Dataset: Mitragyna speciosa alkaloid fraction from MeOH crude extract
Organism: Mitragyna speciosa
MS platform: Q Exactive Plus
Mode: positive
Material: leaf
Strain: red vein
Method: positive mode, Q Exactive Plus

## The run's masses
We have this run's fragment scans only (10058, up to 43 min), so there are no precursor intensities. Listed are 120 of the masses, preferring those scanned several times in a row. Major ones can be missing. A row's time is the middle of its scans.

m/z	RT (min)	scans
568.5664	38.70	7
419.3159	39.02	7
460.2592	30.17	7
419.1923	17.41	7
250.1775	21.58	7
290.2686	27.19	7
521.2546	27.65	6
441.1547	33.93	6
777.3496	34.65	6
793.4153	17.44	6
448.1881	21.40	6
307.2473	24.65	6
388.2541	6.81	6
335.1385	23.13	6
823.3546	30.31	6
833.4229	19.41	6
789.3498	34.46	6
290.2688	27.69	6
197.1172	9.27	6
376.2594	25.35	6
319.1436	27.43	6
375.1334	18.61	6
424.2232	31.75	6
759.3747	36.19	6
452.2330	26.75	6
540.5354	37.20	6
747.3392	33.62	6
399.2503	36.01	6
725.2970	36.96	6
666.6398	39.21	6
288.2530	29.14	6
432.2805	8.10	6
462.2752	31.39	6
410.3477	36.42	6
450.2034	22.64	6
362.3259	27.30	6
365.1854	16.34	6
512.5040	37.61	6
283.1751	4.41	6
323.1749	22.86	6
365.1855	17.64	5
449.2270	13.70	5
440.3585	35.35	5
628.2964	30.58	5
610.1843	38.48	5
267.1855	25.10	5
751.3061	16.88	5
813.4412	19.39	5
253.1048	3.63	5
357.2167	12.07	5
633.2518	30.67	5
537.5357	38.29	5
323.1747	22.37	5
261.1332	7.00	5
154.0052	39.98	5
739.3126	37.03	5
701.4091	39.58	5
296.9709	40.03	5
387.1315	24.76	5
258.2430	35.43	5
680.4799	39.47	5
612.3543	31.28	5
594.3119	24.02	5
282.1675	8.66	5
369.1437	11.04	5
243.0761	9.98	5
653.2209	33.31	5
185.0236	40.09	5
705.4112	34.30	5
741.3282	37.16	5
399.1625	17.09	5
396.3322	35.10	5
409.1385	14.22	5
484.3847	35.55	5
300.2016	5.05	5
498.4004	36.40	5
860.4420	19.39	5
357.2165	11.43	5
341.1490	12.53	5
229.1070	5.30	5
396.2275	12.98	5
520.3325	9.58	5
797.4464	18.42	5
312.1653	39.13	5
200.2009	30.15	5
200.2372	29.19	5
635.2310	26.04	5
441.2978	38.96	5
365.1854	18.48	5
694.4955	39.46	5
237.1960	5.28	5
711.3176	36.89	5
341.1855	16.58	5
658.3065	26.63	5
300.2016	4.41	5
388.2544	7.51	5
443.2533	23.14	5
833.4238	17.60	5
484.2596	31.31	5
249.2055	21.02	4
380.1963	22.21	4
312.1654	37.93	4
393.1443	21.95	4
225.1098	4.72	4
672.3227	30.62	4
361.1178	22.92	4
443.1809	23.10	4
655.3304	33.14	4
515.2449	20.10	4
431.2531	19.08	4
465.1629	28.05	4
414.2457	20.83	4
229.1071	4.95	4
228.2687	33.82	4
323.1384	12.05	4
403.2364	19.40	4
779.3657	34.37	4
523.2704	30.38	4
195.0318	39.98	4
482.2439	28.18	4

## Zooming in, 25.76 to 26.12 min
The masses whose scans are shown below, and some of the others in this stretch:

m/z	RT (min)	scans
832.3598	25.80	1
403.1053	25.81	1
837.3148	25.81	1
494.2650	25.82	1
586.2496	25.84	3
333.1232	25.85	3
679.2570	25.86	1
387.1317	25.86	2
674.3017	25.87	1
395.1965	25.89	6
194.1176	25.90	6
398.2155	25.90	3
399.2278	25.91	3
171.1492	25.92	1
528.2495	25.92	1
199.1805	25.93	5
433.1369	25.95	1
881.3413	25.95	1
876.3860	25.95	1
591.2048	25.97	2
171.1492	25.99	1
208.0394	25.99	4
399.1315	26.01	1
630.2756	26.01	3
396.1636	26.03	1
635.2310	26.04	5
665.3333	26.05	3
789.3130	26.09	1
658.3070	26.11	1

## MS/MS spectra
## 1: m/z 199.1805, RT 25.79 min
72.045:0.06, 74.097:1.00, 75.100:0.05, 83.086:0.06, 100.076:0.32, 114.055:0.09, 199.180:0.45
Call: Likely formula C11H22N2O ([M+H]+, ion C11H23N2O+). (p = 0.95). Likely class: Organic carbonic acids and derivatives.
Ranked candidates for C11H22N2O [M+H]+:
  3-cyclohexyl-1,1-diethylurea, CCN(CC)C(=O)NC1CCCCC1, p=0.20
  not listed, p=0.80
Peaks:
  72.045 = C3H6NO+
  74.097 = C4H12N+
  83.086 = C6H11+
  100.076 = C5H10NO+ loss of C6H13N
  199.180 = C11H23N2O+ (precursor)

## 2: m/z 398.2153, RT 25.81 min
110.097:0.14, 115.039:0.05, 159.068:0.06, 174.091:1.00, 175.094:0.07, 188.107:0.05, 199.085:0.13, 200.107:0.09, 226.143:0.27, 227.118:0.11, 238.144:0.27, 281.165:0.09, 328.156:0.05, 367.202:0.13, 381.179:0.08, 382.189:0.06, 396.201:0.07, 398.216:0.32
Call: Likely formula C23H28N2O4 ([M+H]+, ion C23H29N2O4+). The selected precursor is its M+1 isotope peak. (p = 0.86)

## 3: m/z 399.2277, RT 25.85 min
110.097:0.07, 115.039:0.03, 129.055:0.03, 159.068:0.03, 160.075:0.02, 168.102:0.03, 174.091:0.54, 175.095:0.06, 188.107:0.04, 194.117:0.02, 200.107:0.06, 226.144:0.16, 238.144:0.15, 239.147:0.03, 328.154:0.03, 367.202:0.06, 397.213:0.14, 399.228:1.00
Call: Level 2: Mitragynine | C23H30N2O4 | [M+H]+ | CCC1CN2CCc3c([nH]c4cccc(OC)c34)C2CC1C(=COC)C(=O)OC.
Peaks:
  110.097 = C7H12N+
  129.055 = C6H9O3+
  160.075 = C10H10NO+
  168.102 = C9H14NO2+
  174.091 = C11H12NO+
  188.107 = C12H14NO+
  194.117 = C11H16NO2+
  200.107 = C13H14NO+
  226.144 = C12H20NO3+
  238.144 = C13H20NO3+
  328.154 = C19H22NO4+ loss of C4H9N
  367.202 = C22H27N2O3+ loss of CH4O
  399.228 = C23H31N2O4+ (precursor)

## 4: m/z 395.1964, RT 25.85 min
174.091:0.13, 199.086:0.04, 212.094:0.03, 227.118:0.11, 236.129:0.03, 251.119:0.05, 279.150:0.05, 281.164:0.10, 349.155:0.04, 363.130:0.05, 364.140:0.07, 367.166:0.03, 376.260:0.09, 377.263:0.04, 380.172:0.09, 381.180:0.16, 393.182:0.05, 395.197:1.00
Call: Likely formula C23H26N2O4 ([M+H]+, ion C23H27N2O4+). (p = 0.85).
Peaks:
  174.091 = C11H12NO+
  199.086 = C12H11N2O+
  212.094 = C13H12N2O+•
  227.118 = C14H15N2O+
  236.129 = C13H18NO3+
  251.119 = C16H15N2O+
  279.150 = C18H19N2O+
  281.164 = C18H21N2O+
  349.155 = C21H21N2O3+ loss of C2H6O
  367.166 = C21H23N2O4+ loss of C2H4
  380.172 = C22H24N2O4+•
  381.180 = C22H25N2O4+ loss of CH2
  395.197 = C23H27N2O4+ (precursor)

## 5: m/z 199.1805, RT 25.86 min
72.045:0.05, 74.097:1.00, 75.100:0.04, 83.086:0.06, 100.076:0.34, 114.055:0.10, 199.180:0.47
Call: Likely formula C11H22N2O ([M+H]+, ion C11H23N2O+). (p = 0.95).
Ranked candidates for C11H22N2O [M+H]+:
  3-cyclohexyl-1,1-diethylurea, CCN(CC)C(=O)NC1CCCCC1, p=0.20
  not listed, p=0.80
Peaks:
  72.045 = C3H6NO+
  74.097 = C4H12N+
  83.086 = C6H11+
  100.076 = C5H10NO+ loss of C6H13N
  199.180 = C11H23N2O+ (precursor)

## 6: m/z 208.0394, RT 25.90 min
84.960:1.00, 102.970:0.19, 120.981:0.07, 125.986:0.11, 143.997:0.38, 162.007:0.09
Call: Reads as calcium adduct ion (CaC7H10N3O2+). (p = 0.80)

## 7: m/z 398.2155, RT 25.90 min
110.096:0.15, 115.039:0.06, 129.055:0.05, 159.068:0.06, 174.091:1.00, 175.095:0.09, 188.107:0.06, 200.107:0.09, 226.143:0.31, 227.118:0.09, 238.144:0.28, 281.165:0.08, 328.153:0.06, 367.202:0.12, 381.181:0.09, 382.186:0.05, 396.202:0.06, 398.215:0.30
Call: Likely formula C23H28N2O4 ([M+H]+, ion C23H29N2O4+). The selected precursor is its M+1 isotope peak. (p = 0.79)

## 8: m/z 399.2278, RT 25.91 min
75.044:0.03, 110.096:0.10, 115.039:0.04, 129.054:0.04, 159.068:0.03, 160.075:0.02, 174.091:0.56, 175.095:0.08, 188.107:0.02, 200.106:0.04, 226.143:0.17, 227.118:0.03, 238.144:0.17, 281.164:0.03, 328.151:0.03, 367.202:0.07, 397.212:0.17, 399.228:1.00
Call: Tentative: Mitragynine (C23H30N2O4, [M+H]+), CCC1CN2CCc3c([nH]c4cccc(OC)c34)C2CC1C(=COC)C(=O)OC, or a close isomer.
Peaks:
  110.096 = C7H12N+
  129.054 = C6H9O3+
  174.091 = C11H12NO+
  188.107 = C12H14NO+
  200.106 = C13H14NO+
  226.143 = C12H20NO3+
  238.144 = C13H20NO3+
  367.202 = C22H27N2O3+ loss of CH4O
  399.228 = C23H31N2O4+ (precursor)

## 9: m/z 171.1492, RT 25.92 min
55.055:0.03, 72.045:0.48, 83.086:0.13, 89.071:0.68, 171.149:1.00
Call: Likely formula C9H18N2O ([M+H]+, ion C9H19N2O+). (p = 0.89).
Ranked candidates for C9H18N2O [M+H]+:
  3-Cyclohexyl-1,1-dimethylurea, CN(C)C(=O)NC1CCCCC1, p=0.14
  not listed, p=0.86
Peaks:
  55.055 = C4H7+
  72.045 = C3H6NO+ loss of C6H13N
  83.086 = C6H11+ loss of C3H8N2O
  89.071 = C3H9N2O+ loss of C6H10
  171.149 = C9H19N2O+ (precursor)

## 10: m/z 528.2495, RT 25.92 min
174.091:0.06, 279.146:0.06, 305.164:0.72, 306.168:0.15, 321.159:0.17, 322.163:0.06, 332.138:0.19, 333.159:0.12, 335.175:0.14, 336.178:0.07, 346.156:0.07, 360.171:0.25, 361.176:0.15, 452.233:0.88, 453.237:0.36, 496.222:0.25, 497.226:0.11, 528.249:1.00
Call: Likely formula C31H33N3O5 ([M+H]+, ion C31H34N3O5+). (p = 0.71).
Peaks:
  174.091 = C11H12NO+
  305.164 = C20H21N2O+
  321.159 = C20H21N2O2+
  332.138 = C20H18N3O2+
  333.159 = C21H21N2O2+
  335.175 = C21H23N2O2+
  346.156 = C21H20N3O2+
  360.171 = C22H22N3O2+
  361.176 = C19H25N2O5+
  452.233 = C29H30N3O2+ loss of C2H4O3
  496.222 = C30H30N3O4+ loss of CH4O
  528.249 = C31H34N3O5+ (precursor)

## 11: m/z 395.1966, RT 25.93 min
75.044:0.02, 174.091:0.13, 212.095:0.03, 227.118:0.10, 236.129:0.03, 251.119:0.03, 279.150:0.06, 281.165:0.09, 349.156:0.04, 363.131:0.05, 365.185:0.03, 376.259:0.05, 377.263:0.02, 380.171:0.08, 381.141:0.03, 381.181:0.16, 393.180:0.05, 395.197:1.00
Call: Likely formula C23H26N2O4 ([M+H]+, ion C23H27N2O4+). (p = 0.86).
Peaks:
  75.044 = C3H7O2+
  174.091 = C11H12NO+
  212.095 = C13H12N2O+•
  227.118 = C14H15N2O+
  236.129 = C13H18NO3+
  251.119 = C16H15N2O+
  279.150 = C18H19N2O+
  281.165 = C18H21N2O+
  349.156 = C21H21N2O3+ loss of C2H6O
  365.185 = C22H25N2O3+ loss of CH2O
  380.171 = C22H24N2O4+•
  381.181 = C22H25N2O4+ loss of CH2
  395.197 = C23H27N2O4+ (precursor)

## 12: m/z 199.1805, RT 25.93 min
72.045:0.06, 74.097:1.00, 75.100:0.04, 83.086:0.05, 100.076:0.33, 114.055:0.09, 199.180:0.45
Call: Likely formula C11H22N2O ([M+H]+, ion C11H23N2O+). (p = 0.95).
Ranked candidates for C11H22N2O [M+H]+:
  3-cyclohexyl-1,1-diethylurea, CCN(CC)C(=O)NC1CCCCC1, p=0.20
  not listed, p=0.80
Peaks:
  72.045 = C3H6NO+
  74.097 = C4H12N+
  83.086 = C6H11+
  100.076 = C5H10NO+ loss of C6H13N
  199.180 = C11H23N2O+ (precursor)

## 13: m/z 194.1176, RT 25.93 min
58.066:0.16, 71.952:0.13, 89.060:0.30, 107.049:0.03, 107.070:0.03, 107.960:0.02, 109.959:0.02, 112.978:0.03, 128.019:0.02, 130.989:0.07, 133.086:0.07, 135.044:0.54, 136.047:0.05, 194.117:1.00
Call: Tentative composition C11H16NO2+. This spectrum alone may not be enough to confirm it. (p = 0.82).
Ranked candidates:
  (4-carboxyphenyl)methyl-trimethylazanium, C[N+](C)(C)Cc1ccc(C(=O)O)cc1 as [M]+, p=0.18
  (3-carboxyphenyl)methyl-trimethylazanium, C[N+](C)(C)Cc1cccc(C(=O)O)c1 as [M]+, p=0.13
  1,3-Benzodioxolylbutanamine, CCC(N)Cc1ccc2c(c1)OCO2 as [M+H]+, p=0.04
  not listed, p=0.65
Peaks:
  58.066 = C3H8N+
  107.049 = C7H7O+ loss of C4H9NO
  135.044 = C8H7O2+ loss of C3H9N
  194.117 = C11H16NO2+ (precursor)

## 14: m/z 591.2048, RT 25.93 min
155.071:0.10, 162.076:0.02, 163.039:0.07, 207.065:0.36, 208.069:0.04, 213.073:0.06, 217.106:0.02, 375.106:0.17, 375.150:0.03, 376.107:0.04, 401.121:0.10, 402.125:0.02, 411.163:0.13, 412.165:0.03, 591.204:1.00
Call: Likely formula C27H36O13 ([M+Na]+, ion C27H36NaO13+). (p = 0.86).
Peaks:
  155.071 = C8H11O3+
  163.039 = C9H7O3+
  207.065 = C11H11O4+
  213.073 = C8H14NaO5+
  375.150 = C13H27O12+
  591.204 = C27H36NaO13+ (precursor)

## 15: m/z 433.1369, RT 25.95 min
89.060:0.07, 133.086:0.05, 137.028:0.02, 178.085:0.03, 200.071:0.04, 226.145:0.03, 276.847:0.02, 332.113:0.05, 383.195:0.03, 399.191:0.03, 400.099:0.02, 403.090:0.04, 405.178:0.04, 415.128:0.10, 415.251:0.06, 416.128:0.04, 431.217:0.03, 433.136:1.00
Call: Tentative composition C22H22N2NaO6+. This ion alone may not settle the call.

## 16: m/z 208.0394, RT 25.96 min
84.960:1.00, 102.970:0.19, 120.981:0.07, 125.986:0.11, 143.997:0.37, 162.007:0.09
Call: Reads as calcium adduct ion (CaC7H10N3O2+). (p = 0.80)

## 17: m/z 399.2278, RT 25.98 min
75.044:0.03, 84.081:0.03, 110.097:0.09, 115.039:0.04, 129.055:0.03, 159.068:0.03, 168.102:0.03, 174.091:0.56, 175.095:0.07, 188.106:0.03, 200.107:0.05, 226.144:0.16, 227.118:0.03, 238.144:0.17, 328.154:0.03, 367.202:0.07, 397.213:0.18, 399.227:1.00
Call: Tentative: Mitragynine (C23H30N2O4, [M+H]+), C12CC(C(=COC)C(=O)OC)C(CC)CN1CCc1c2[nH]c2cccc(OC)c12, or a close isomer.
Peaks:
  84.081 = C5H10N+
  110.097 = C7H12N+
  129.055 = C6H9O3+
  168.102 = C9H14NO2+
  174.091 = C11H12NO+
  188.106 = C12H14NO+
  200.107 = C13H14NO+
  226.144 = C12H20NO3+
  238.144 = C13H20NO3+
  328.154 = C19H22NO4+ loss of C4H9N
  367.202 = C22H27N2O3+ loss of CH4O
  399.227 = C23H31N2O4+ (precursor)

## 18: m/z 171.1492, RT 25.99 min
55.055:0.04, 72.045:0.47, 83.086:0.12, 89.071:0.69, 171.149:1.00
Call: Likely formula C9H18N2O ([M+H]+, ion C9H19N2O+). (p = 0.90).
Ranked candidates for C9H18N2O [M+H]+:
  3-Cyclohexyl-1,1-dimethylurea, CN(C)C(=O)NC1CCCCC1, p=0.14
  not listed, p=0.86
Peaks:
  55.055 = C4H7+
  72.045 = C3H6NO+ loss of C6H13N
  83.086 = C6H11+ loss of C3H8N2O
  89.071 = C3H9N2O+ loss of C6H10
  171.149 = C9H19N2O+ (precursor)

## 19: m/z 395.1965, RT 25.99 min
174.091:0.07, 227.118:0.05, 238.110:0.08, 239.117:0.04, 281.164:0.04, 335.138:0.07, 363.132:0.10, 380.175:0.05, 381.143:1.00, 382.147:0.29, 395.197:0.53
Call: Tentative composition C23H27N2O4+. This scan alone may not settle the call. Some main peaks are unassigned, so the spectrum may be mixed.

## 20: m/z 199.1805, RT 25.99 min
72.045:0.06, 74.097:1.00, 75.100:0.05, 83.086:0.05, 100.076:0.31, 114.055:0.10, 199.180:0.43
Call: Likely formula C11H22N2O ([M+H]+, ion C11H23N2O+). (p = 0.95).
Ranked candidates for C11H22N2O [M+H]+:
  3-cyclohexyl-1,1-diethylurea, CCN(CC)C(=O)NC1CCCCC1, p=0.20
  not listed, p=0.80
Peaks:
  72.045 = C3H6NO+
  74.097 = C4H12N+
  83.086 = C6H11+
  100.076 = C5H10NO+ loss of C6H13N
  199.180 = C11H23N2O+ (precursor)

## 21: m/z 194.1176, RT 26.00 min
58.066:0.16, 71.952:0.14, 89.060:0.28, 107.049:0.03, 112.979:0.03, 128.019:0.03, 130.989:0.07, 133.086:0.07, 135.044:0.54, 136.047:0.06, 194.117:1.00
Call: Composition C11H16NO2+; not identified further. (p = 1.00).
Ranked candidates for C11H16NO2 [M]+:
  (4-carboxyphenyl)methyl-trimethylazanium, C[N+](C)(C)Cc1ccc(C(=O)O)cc1, p=0.15
  not listed, p=0.85
Peaks:
  58.066 = C3H8N+
  107.049 = C7H7O+ loss of C4H9NO
  135.044 = C8H7O2+ loss of C3H9N
  194.117 = C11H16NO2+ (precursor)

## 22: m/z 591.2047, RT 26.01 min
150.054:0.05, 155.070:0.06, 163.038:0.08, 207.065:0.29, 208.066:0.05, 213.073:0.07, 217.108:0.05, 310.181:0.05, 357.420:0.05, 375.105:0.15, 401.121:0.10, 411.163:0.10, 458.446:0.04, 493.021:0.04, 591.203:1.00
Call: Likely formula C27H36O13 ([M+Na]+, ion C27H36NaO13+). (p = 0.85).
Peaks:
  155.070 = C8H11O3+
  163.038 = C9H7O3+
  207.065 = C11H11O4+
  213.073 = C8H14NaO5+
  217.108 = C10H17O5+
  375.105 = C17H20NaO8+
  591.203 = C27H36NaO13+ (precursor)

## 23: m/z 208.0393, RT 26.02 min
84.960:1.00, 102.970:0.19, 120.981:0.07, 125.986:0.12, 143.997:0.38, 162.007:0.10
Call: Reads as calcium adduct ion (CaC7H10N3O2+). (p = 0.80)

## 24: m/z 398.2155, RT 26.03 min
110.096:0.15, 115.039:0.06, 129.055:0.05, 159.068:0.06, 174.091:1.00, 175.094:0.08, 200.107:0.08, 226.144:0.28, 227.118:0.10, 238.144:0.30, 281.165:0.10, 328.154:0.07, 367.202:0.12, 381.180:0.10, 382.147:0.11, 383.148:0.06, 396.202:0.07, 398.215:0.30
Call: Likely formula C23H28N2O4 ([M+H]+, ion C23H29N2O4+). The selected precursor is its M+1 isotope peak. (p = 0.85)

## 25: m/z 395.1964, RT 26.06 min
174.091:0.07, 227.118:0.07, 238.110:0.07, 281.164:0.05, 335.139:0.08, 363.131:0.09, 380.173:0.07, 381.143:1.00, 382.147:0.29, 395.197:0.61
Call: Tentative composition C23H27N2O4+. This scan alone may not settle the call. Some main peaks are unassigned, so the spectrum may be mixed.

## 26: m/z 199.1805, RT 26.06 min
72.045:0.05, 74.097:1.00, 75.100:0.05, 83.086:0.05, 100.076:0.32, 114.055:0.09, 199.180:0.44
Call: Likely formula C11H22N2O ([M+H]+, ion C11H23N2O+). (p = 0.95).
Ranked candidates for C11H22N2O [M+H]+:
  3-cyclohexyl-1,1-diethylurea, CCN(CC)C(=O)NC1CCCCC1, p=0.20
  not listed, p=0.80
Peaks:
  72.045 = C3H6NO+
  74.097 = C4H12N+
  83.086 = C6H11+
  100.076 = C5H10NO+ loss of C6H13N
  199.180 = C11H23N2O+ (precursor)

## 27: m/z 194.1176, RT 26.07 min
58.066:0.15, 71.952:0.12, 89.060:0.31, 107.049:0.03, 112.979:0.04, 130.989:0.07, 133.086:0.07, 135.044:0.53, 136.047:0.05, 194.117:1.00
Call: Tentative composition C11H16NO2+. This spectrum alone may not be enough to confirm it. (p = 0.76).
Peaks:
  58.066 = C3H8N+
  107.049 = C7H7O+ loss of C4H9NO
  135.044 = C8H7O2+ loss of C3H9N
  194.117 = C11H16NO2+ (precursor)

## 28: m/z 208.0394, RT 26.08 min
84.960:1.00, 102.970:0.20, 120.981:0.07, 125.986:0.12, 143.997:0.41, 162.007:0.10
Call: Reads as calcium adduct ion (CaC7H10N3O2+). (p = 0.80)

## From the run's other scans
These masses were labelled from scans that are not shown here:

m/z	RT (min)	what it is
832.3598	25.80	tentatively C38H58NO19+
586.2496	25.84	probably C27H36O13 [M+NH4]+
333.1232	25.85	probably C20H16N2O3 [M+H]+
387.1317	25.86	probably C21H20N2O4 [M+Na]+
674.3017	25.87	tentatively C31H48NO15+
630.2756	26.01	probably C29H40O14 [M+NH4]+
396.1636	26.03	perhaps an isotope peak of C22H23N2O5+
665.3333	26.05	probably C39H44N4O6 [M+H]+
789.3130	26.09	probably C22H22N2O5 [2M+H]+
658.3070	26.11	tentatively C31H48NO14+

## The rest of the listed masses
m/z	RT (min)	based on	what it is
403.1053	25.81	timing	probably [M+K]+ of the molecule that gives 387.1317 (C21H20N2O4)
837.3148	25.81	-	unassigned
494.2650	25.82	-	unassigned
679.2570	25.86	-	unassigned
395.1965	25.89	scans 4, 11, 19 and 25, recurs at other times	probably C23H26N2O4 [M+H]+ (perhaps background, or a peak's tail)
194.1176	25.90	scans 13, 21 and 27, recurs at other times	tentatively C11H16NO2+ (perhaps background, or a peak's tail)
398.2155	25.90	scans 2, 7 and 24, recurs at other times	perhaps an isotope peak of C23H29N2O4+ (perhaps background, or a peak's tail)
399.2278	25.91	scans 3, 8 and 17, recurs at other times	putatively Mitragynine, C23H30N2O4 [M+H]+ (perhaps background, or a peak's tail)
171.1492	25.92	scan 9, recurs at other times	probably C9H18N2O [M+H]+ (perhaps background, or a peak's tail)
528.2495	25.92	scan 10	probably C31H33N3O5 [M+H]+
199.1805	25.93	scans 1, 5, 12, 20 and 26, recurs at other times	probably C11H22N2O [M+H]+ (perhaps background, or a peak's tail)
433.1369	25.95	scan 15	tentatively C22H22N2NaO6+
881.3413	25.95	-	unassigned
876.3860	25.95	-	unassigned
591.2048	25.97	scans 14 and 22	probably C27H36O13 [M+Na]+
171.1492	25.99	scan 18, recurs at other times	probably C9H18N2O [M+H]+ (perhaps background, or a peak's tail)
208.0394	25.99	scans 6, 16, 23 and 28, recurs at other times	probably a calcium adduct ion (perhaps background, or a peak's tail)
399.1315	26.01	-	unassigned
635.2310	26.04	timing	probably [M+Na]+ of the molecule that gives 630.2756 (C29H40O14)

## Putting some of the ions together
- At 25.86 min, 2 masses probably come from one molecule, C21H20N2O4: 387.1317 [M+Na]+ and 403.1053 [M+K]+.
- At 26.01 min, 2 masses probably come from one molecule, C29H40O14: 630.2756 [M+NH4]+ and 635.2310 [M+Na]+.